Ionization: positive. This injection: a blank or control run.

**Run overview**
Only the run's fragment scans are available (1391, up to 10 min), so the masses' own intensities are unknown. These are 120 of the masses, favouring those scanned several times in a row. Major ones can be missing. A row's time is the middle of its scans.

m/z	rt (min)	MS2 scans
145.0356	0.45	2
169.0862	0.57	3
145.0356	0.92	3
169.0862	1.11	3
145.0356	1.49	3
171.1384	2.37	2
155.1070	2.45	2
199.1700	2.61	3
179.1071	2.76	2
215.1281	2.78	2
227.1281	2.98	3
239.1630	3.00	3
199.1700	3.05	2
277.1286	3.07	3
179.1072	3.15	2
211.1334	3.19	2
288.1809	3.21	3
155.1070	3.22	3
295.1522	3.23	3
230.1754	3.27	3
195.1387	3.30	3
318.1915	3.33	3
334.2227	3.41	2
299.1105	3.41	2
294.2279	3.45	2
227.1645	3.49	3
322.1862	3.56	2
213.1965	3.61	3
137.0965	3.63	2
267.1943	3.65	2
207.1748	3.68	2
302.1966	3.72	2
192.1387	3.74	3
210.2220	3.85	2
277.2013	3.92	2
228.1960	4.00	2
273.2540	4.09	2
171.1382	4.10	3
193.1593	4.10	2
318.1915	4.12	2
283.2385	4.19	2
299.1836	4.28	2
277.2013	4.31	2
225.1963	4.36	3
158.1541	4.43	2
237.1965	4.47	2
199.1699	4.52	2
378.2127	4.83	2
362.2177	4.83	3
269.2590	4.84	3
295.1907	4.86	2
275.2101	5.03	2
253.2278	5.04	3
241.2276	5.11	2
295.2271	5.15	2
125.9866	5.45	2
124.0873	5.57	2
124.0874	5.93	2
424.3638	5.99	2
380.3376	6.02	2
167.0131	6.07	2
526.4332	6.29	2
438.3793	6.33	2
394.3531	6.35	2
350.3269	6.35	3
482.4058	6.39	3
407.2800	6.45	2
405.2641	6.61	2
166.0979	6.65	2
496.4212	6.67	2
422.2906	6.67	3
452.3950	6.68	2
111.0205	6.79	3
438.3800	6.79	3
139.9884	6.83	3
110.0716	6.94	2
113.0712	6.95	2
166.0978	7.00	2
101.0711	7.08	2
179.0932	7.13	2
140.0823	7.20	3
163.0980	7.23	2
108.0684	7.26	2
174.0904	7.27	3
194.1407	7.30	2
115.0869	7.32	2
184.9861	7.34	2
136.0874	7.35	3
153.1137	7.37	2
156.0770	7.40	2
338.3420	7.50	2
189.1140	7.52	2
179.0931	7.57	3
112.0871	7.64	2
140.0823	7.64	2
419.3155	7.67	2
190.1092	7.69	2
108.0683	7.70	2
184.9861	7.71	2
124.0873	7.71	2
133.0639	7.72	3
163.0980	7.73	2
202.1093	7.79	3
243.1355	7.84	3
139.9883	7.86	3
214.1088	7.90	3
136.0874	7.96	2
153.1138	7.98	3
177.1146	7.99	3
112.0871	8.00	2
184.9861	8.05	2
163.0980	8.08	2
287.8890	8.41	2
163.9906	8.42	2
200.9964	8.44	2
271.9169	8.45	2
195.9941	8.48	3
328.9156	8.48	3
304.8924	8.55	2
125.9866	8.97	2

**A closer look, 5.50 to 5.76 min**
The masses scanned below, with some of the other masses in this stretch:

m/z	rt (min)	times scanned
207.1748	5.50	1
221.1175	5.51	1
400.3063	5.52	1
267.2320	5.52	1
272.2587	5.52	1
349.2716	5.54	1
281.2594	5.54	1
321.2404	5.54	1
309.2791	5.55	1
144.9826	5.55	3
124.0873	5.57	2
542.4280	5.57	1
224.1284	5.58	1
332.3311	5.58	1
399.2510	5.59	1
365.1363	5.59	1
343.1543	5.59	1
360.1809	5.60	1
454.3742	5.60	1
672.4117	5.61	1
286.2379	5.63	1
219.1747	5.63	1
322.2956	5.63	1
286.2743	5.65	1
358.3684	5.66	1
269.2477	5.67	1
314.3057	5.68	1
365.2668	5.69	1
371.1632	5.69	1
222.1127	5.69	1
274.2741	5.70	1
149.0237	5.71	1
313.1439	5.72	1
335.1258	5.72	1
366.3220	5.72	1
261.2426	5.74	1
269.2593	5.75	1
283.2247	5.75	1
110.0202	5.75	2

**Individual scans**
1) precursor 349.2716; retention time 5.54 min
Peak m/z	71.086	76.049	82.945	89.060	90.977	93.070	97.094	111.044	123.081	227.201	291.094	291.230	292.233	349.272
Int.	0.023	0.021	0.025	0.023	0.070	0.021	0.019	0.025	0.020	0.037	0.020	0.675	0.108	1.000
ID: Candidate ion formulas, none certain: C20H38NaO3+, score 0.14. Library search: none.

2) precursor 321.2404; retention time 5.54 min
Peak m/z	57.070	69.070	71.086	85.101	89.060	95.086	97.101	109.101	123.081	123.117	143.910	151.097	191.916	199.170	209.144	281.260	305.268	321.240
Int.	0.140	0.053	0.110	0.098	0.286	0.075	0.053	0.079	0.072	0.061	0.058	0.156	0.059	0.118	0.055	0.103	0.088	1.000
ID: Ion formula probably C18H34NaO3+. Another ion of the same compound would help confirm this.

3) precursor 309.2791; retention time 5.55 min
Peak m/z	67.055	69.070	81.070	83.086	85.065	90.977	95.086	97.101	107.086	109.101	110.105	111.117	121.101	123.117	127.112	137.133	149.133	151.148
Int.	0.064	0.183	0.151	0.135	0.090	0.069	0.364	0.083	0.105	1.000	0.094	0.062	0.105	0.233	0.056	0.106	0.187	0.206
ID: Composition C20H37O2+; not identified further. (p = 1.00).
Assigned peaks:
  67.055 C5H7+
  69.070 C5H9+
  81.070 C6H9+
  83.086 C6H11+
  85.065 C5H9O+
  95.086 C7H11+
  97.101 C7H13+
  107.086 C8H11+
  109.101 C8H13+
  111.117 C8H15+
  121.101 C9H13+
  123.117 C9H15+
  127.112 C8H15O+
  137.133 C10H17+
  149.133 C11H17+
  151.148 C11H19+

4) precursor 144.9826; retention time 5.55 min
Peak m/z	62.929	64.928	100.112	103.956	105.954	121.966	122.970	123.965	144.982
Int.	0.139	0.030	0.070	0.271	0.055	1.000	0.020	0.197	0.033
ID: Likely inorganic or metal-containing ion. (p = 0.80)

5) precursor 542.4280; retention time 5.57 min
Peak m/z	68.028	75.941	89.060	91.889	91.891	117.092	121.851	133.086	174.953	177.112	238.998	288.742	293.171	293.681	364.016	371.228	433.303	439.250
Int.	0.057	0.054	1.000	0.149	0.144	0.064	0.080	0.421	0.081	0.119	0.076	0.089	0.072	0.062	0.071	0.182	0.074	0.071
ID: Fragments with one fitting formula: 133.086 C6H13O3+, 89.060 C4H9O2+. Commonly read as 133.086 (polyethylene glycol unit), 89.060 (polyethylene glycol unit), though other structures fit. No confident formula. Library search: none.

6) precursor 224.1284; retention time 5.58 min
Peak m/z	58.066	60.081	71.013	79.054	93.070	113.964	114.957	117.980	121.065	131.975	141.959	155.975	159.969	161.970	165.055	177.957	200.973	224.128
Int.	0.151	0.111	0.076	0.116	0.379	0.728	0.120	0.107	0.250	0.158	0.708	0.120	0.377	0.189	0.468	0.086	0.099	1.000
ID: Composition C12H18NO3+; not identified further. Some main peaks are unassigned, so the spectrum may be mixed.

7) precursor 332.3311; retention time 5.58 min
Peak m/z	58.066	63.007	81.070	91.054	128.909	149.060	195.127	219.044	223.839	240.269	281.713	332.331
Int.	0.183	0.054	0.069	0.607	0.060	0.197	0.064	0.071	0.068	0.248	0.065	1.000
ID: [M]+ of C23H42N: Benzyl-dimethyl-tetradecylammonium, CCCCCCCCCCCCCC[N+](C)(C)Cc1ccccc1, or an isomer much like it. (p = 0.91). Class: Benzene and substituted derivatives.
Assigned peaks:
  58.066 C3H8N+
  81.070 C6H9+
  91.054 C7H7+
  240.269 C16H34N+
  332.331 C23H42N+ precursor

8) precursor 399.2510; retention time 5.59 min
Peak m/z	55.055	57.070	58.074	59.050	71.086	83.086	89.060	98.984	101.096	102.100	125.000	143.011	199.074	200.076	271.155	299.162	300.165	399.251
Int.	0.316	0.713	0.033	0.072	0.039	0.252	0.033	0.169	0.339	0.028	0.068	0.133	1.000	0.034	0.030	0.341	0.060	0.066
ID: C18H39O7P, seen as [M+H]+; assigned to Tri(butoxyethyl)phosphate, CCCCOCCOP(=O)(OCCOCCCC)OCCOCCCC. (p = 0.96). Class: Organic phosphoric acids and derivatives.
Assigned peaks:
  55.055 C4H7+
  57.070 C4H9+
  59.050 C3H7O+
  83.086 C6H11+
  98.984 H4O4P+
  101.096 C6H13O+
  125.000 C2H6O4P+
  143.011 C2H8O5P+
  199.074 C6H16O5P+
  299.162 C12H28O6P+
  399.251 C18H40O7P+ precursor
Ranked candidates for C18H39O7P [M+H]+:
  Tri(butoxyethyl)phosphate, CCCCOCCOP(=O)(OCCOCCCC)OCCOCCCC (96%)
  none of these (4%)

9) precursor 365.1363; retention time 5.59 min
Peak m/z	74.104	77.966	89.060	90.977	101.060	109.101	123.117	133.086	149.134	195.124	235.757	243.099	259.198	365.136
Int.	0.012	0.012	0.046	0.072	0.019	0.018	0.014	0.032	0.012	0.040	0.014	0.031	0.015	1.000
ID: Composition C20H22NaO5+; not identified further. Another ion of the same compound would help confirm this. (p = 0.94).
Assigned peaks:
  101.060 C5H9O2+
  109.101 C8H13+
  123.117 C9H15+
  149.134 C11H17+
  243.099 C13H16NaO3+
  365.136 C20H22NaO5+ precursor

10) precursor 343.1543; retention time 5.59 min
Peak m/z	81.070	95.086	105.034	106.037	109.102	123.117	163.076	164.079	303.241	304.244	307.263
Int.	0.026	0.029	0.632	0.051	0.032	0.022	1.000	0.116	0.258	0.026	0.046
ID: [M+H]+ of C20H22O5; best candidate, uncertain: Di(propylene glycol) dibenzoate, CC(COCC(C)OC(=O)c1ccccc1)OC(=O)c1ccccc1. (p = 0.60). Class: Benzene and substituted derivatives.
Assigned peaks:
  105.034 C7H5O+
  163.076 C10H11O2+
Ranked candidates for C20H22O5 [M+H]+:
  Di(propylene glycol) dibenzoate, CC(COCC(C)OC(=O)c1ccccc1)OC(=O)c1ccccc1 (60%)
  2-(2-benzoyloxypropoxy)propyl benzoate, CC(COC(=O)c1ccccc1)OCC(C)OC(=O)c1ccccc1 (11%)
  3-(3-benzoyloxypropoxy)propyl benzoate, O=C(OCCCOCCCOC(=O)c1ccccc1)c1ccccc1 (10%)
  2-(1-benzoyloxypropan-2-yloxy)propyl benzoate, CC(COC(=O)c1ccccc1)OC(C)COC(=O)c1ccccc1 (9%)
  none of these (10%)

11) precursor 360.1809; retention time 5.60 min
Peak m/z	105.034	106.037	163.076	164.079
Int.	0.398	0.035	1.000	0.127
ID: Elutes with scan 10, and the two masses fit one molecule, C20H22O5, as [M+H]+ there and [M+NH4]+ here. [M+NH4]+ of C20H22O5; best candidate, uncertain: Di(propylene glycol) dibenzoate, CC(COCC(C)OC(=O)c1ccccc1)OC(=O)c1ccccc1. (p = 0.63). Class: Benzene and substituted derivatives.
Assigned peaks:
  105.034 C7H5O+
  163.076 C10H11O2+
Ranked candidates for C20H22O5 [M+NH4]+:
  Di(propylene glycol) dibenzoate, CC(COCC(C)OC(=O)c1ccccc1)OC(=O)c1ccccc1 (63%)
  2-(2-benzoyloxypropoxy)propyl benzoate, CC(COC(=O)c1ccccc1)OCC(C)OC(=O)c1ccccc1 (14%)
  2-(1-benzoyloxypropan-2-yloxy)propyl benzoate, CC(COC(=O)c1ccccc1)OC(C)COC(=O)c1ccccc1 (6%)
  3-(3-benzoyloxypropoxy)propyl benzoate, O=C(OCCCOCCCOC(=O)c1ccccc1)c1ccccc1 (4%)
  none of these (13%)

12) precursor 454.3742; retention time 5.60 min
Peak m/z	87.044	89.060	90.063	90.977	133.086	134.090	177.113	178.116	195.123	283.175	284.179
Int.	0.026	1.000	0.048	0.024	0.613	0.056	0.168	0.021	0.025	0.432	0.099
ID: Likely formula C23H48O7 ([M+NH4]+, ion C23H52NO7+). (p = 0.97). Class: Organooxygen compounds.
Assigned peaks:
  89.060 C4H9O2+
  133.086 C6H13O3+
  177.113 C8H17O4+
  283.175 C12H27O7+
Ranked candidates for C23H48O7 [M+NH4]+:
  CCCCCCCCCCCOCCOCCOCCOCCOCCOCCO (13%)
  CCCCCCCCCC(C)OCCOCCOCCOCCOCCOCCO (in silico) (11%)
  CCCCCCC(CCCC)OCCOCCOCCOCCOCCOCCO (3%)
  CCCCCCCCC(CC)OCCOCCOCCOCCOCCOCCO (in silico) (3%)
  none of these (70%)

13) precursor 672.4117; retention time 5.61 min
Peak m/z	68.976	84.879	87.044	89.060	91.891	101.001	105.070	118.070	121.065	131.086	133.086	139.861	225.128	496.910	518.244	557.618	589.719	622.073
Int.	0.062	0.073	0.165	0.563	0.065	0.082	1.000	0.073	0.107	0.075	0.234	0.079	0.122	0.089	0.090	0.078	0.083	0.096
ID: Fragments with one fitting formula: 133.086 C6H13O3+, 131.086 C10H11+, 121.065 C8H9O+, 105.070 C8H9+, 89.060 C4H9O2+, 87.044 C4H7O2+. Commonly read as 133.086 (polyethylene glycol unit), 89.060 (polyethylene glycol unit), though other structures fit. Candidate ion formulas, none certain: C38H58NO9+, score 0.48. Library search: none.

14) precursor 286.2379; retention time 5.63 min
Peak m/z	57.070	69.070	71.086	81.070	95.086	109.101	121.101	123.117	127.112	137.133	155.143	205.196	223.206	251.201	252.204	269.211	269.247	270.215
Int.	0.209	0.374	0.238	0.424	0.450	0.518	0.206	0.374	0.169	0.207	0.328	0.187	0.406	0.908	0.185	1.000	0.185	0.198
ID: Composition C16H32NO3+; not identified further. (p = 0.99).
Assigned peaks:
  57.070 C4H9+
  69.070 C5H9+
  71.086 C5H11+
  81.070 C6H9+
  95.086 C7H11+
  109.101 C8H13+
  121.101 C9H13+
  123.117 C9H15+
  127.112 C8H15O+
  137.133 C10H17+
  155.143 C10H19O+
  205.196 C15H25+
  223.206 C15H27O+
  251.201 C16H27O2+
  269.211 C16H29O3+

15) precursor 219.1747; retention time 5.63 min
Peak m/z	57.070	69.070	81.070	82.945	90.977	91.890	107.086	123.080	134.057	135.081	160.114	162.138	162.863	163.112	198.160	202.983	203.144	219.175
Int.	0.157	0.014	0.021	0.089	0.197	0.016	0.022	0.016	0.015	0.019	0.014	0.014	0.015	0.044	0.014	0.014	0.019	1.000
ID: Ion formula probably C15H23O+.

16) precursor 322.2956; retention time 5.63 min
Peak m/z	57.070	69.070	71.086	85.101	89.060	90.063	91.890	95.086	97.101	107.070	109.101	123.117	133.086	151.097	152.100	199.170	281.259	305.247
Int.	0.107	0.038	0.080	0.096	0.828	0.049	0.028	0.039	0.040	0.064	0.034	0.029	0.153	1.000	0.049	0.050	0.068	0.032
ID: [M+NH4]+ of C17H36O4; probably 2-[2-(2-undecoxyethoxy)ethoxy]ethanol, CCCCCCCCCCCOCCOCCOCCO or a near isomer. (p = 0.70). Class: Organooxygen compounds.
Assigned peaks:
  57.070 C4H9+
  71.086 C5H11+
  85.101 C6H13+
  107.070 C4H11O3+
  151.097 C6H15O4+

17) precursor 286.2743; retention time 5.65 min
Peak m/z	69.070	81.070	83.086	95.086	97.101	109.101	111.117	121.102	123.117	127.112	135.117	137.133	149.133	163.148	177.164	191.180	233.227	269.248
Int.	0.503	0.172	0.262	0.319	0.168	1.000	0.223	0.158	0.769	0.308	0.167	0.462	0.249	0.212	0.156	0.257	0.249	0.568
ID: Likely formula C17H32O2 ([M+NH4]+, ion C17H36NO2+). (p = 0.96).
Assigned peaks:
  69.070 C5H9+
  81.070 C6H9+
  83.086 C6H11+
  95.086 C7H11+
  97.101 C7H13+
  109.101 C8H13+
  111.117 C8H15+
  121.102 C9H13+
  123.117 C9H15+
  127.112 C8H15O+
  135.117 C10H15+
  137.133 C10H17+
  149.133 C11H17+
  191.180 C14H23+
  233.227 C17H29+
  269.248 C17H33O2+

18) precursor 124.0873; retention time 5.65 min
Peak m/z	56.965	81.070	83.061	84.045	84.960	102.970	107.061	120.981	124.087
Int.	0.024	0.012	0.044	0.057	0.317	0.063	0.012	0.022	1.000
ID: Ion formula probably C6H10N3+. The call may need more than this one scan.

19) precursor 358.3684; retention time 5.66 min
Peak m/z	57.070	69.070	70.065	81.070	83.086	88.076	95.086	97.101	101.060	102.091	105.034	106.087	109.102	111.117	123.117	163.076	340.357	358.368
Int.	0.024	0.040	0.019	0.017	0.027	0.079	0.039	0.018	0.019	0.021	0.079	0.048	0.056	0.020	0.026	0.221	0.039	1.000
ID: Composition C22H48NO2+; not identified further. A better scan would help confirm this. (p = 0.98).
Assigned peaks:
  57.070 C4H9+
  69.070 C5H9+
  70.065 C4H8N+
  81.070 C6H9+
  83.086 C6H11+
  88.076 C4H10NO+
  95.086 C7H11+
  97.101 C7H13+
  101.060 C5H9O2+
  102.091 C5H12NO+
  106.087 C4H12NO2+
  109.102 C8H13+
  111.117 C8H15+
  123.117 C9H15+
  340.357 C22H46NO+
  358.368 C22H48NO2+ precursor

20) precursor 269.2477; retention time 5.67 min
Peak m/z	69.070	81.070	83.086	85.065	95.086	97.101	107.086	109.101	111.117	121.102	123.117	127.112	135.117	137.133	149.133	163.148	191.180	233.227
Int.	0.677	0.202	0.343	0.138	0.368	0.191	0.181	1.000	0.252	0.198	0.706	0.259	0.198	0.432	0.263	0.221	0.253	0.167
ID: Comes out with scan 17, and the two masses fit one molecule, C17H32O2, as [M+NH4]+ there and [M+H]+ here. So this ion is probably C17H33O2+.
Assigned peaks:
  69.070 C5H9+
  81.070 C6H9+
  83.086 C6H11+
  85.065 C5H9O+
  95.086 C7H11+
  97.101 C7H13+
  107.086 C8H11+
  109.101 C8H13+
  111.117 C8H15+
  121.102 C9H13+
  123.117 C9H15+
  127.112 C8H15O+
  135.117 C10H15+
  137.133 C10H17+
  191.180 C14H23+
  233.227 C17H29+

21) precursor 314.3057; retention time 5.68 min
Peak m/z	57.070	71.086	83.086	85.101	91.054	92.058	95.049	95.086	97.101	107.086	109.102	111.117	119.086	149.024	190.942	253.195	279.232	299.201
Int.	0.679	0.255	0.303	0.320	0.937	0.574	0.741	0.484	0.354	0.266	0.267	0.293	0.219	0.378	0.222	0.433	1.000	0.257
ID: Ion formula probably C19H40NO2+. (p = 0.84).
Assigned peaks:
  57.070 C4H9+
  71.086 C5H11+
  83.086 C6H11+
  85.101 C6H13+
  91.054 C7H7+
  95.049 C6H7O+
  95.086 C7H11+
  97.101 C7H13+
  107.086 C8H11+
  109.102 C8H13+
  111.117 C8H15+
  119.086 C9H11+

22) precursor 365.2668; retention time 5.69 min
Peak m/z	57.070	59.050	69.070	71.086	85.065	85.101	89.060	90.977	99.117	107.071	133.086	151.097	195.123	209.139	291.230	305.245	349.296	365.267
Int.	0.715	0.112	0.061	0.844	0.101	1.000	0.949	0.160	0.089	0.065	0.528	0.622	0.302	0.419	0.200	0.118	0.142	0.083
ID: Ion formula probably C20H38NaO4+. Another ion of the same compound would help confirm this. (p = 0.75).
Assigned peaks:
  57.070 C4H9+
  59.050 C3H7O+
  69.070 C5H9+
  71.086 C5H11+
  85.065 C5H9O+
  85.101 C6H13+
  99.117 C7H15+
  107.071 C4H11O3+
  151.097 C6H15O4+
  291.230 C17H32NaO2+
  305.245 C18H34NaO2+
  365.267 C20H38NaO4+ precursor

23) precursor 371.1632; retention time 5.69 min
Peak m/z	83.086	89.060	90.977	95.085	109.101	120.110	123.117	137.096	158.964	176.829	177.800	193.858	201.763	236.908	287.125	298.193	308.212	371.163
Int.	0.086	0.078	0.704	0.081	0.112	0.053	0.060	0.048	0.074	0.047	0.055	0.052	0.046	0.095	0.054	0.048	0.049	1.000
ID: Fragments with one fitting formula: 137.096 C9H13O+, 123.117 C9H15+, 109.101 C8H13+, 95.085 C7H11+, 89.060 C4H9O2+, 83.086 C6H11+. No confident formula. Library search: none.

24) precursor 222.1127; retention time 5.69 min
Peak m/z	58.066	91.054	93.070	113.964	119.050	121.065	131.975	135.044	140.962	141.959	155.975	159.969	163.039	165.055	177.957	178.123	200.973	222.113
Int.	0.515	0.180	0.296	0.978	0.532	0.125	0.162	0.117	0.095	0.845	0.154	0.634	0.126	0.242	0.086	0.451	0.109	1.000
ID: Ion formula probably C12H16NO3+.

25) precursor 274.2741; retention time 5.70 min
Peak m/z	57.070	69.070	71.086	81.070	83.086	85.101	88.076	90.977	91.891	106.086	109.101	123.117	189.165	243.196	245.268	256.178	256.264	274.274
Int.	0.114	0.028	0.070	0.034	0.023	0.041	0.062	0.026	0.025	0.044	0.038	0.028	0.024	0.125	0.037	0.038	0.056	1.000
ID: Composition C16H36NO2+; not identified further. (p = 0.95).
Assigned peaks:
  57.070 C4H9+
  69.070 C5H9+
  71.086 C5H11+
  81.070 C6H9+
  83.086 C6H11+
  85.101 C6H13+
  88.076 C4H10NO+
  106.086 C4H12NO2+
  109.101 C8H13+
  123.117 C9H15+
  256.264 C16H34NO+
  274.274 C16H36NO2+ precursor

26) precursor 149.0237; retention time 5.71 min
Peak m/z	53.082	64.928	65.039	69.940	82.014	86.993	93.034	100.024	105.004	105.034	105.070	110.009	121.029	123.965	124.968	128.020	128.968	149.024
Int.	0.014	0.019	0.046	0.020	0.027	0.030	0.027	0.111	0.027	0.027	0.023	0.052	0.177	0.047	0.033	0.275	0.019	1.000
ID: Composition C8H5O3+; not identified further. May be an in-source fragment.

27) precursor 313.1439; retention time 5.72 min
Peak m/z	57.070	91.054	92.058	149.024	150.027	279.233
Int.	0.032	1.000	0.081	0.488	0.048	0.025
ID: [M+H]+ of C19H20O4: Benzyl butyl phthalate, CCCCOC(=O)c1ccccc1C(=O)OCc1ccccc1, or an isomer much like it. (p = 0.93).
Assigned peaks:
  91.054 C7H7+
  149.024 C8H5O3+

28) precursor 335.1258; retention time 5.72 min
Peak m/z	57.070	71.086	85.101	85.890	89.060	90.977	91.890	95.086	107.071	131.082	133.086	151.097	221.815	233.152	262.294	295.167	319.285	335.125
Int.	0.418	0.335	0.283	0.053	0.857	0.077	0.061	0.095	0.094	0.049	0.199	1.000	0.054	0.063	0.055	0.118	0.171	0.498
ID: Appears at about the same time as scan 27, and the two masses fit one molecule, C19H20O4, as [M+H]+ there and [M+Na]+ here. So this ion is probably C19H20NaO4+.
Assigned peaks:
  57.070 C4H9+
  71.086 C5H11+
  85.101 C6H13+
  95.086 C7H11+
  107.071 C4H11O3+
  335.125 C19H20NaO4+ precursor

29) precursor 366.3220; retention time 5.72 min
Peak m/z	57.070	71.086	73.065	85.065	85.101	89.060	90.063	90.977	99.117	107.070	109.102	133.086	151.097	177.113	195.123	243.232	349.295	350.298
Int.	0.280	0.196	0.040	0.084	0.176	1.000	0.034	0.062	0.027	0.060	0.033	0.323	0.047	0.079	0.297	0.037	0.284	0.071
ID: Likely formula C19H40O5 ([M+NH4]+, ion C19H44NO5+). (p = 0.99).
Assigned peaks:
  57.070 C4H9+
  71.086 C5H11+
  73.065 C4H9O+
  85.065 C5H9O+
  85.101 C6H13+
  107.070 C4H11O3+
  151.097 C6H15O4+
  195.123 C8H19O5+
  349.295 C19H41O5+
Ranked candidates for C19H40O5 [M+NH4]+:
  2-[2-[2-(2-undecoxyethoxy)ethoxy]ethoxy]ethanol, CCCCCCCCCCCOCCOCCOCCOCCO (50%)
  2-[2-[2-[2-(9-methyldecoxy)ethoxy]ethoxy]ethoxy]ethanol, CC(C)CCCCCCCCOCCOCCOCCOCCO (4%)
  none of these (46%)

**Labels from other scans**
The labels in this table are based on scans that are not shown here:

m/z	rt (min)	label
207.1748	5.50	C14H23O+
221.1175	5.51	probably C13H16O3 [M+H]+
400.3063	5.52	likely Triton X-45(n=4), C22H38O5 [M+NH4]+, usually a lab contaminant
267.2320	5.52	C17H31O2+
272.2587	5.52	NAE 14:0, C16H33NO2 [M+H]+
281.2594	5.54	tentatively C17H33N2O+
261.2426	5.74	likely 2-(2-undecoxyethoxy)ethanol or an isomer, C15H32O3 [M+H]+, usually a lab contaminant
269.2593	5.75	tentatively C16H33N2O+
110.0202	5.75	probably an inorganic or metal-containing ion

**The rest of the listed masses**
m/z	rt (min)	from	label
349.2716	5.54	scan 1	unknown
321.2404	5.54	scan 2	tentatively C18H34NaO3+
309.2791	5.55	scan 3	C20H37O2+
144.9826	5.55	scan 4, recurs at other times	probably an inorganic or metal-containing ion (perhaps background, or a peak's tail)
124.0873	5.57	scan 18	tentatively C6H10N3+
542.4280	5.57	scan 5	unknown
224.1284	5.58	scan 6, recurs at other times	probably C12H18NO3+ (the spectrum may be mixed) (perhaps background, or a peak's tail)
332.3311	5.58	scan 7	Benzyl-dimethyl-tetradecylammonium or an isomer, C23H42N [M]+, usually a lab contaminant
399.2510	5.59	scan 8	Tri(butoxyethyl)phosphate, C18H39O7P [M+H]+, usually a lab contaminant
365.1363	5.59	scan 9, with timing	probably [M+Na]+ of the molecule that gives 343.1543 (tentatively Di(propylene glycol) dibenzoate), usually a lab contaminant
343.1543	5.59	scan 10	tentatively Di(propylene glycol) dibenzoate, C20H22O5 [M+H]+, usually a lab contaminant
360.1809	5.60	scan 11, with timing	probably [M+NH4]+ of the molecule that gives 343.1543 (tentatively Di(propylene glycol) dibenzoate), usually a lab contaminant
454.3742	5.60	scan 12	probably C23H48O7 [M+NH4]+
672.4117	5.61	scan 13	unknown
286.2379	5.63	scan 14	C16H32NO3+
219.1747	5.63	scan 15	tentatively C15H23O+
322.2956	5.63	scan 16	likely 2-[2-(2-undecoxyethoxy)ethoxy]ethanol or an isomer, C17H36O4 [M+NH4]+, usually a lab contaminant
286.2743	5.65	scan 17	probably C17H32O2 [M+NH4]+
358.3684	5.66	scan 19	probably C22H48NO2+
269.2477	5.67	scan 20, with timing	probably [M+H]+ of the molecule that gives 286.2743 (C17H32O2)
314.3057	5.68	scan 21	tentatively C19H40NO2+
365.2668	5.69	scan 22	tentatively C20H38NaO4+
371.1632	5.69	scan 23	unknown
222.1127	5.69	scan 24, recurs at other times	tentatively C12H16NO3+ (perhaps background, or a peak's tail)
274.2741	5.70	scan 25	C16H36NO2+
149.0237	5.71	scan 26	probably C8H5O3+
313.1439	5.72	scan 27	Benzyl butyl phthalate or an isomer, C19H20O4 [M+H]+, usually a lab contaminant
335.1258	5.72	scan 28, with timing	probably [M+Na]+ of the molecule that gives 313.1439 (Benzyl butyl phthalate or an isomer), usually a lab contaminant
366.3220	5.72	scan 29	probably C19H40O5 [M+NH4]+
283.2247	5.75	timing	probably [M+Na]+ of the molecule that gives 261.2426 (likely 2-(2-undecoxyethoxy)ethanol or an isomer), usually a lab contaminant

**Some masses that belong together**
- At 5.59 min, 3 masses probably come from one molecule, tentatively Di(propylene glycol) dibenzoate (C20H22O5), usually a lab contaminant: 343.1543 [M+H]+, 365.1363 [M+Na]+ and 360.1809 [M+NH4]+.
- At 5.65 min, 2 masses probably come from one molecule, C17H32O2: 286.2743 [M+NH4]+ and 269.2477 [M+H]+.
- At 5.72 min, 2 masses probably come from one molecule, Benzyl butyl phthalate or an isomer (C19H20O4), usually a lab contaminant: 313.1439 [M+H]+ and 335.1258 [M+Na]+.
- At 5.74 min, 2 masses probably come from one molecule, likely 2-(2-undecoxyethoxy)ethanol or an isomer (C15H32O3), usually a lab contaminant: 261.2426 [M+H]+ and 283.2247 [M+Na]+.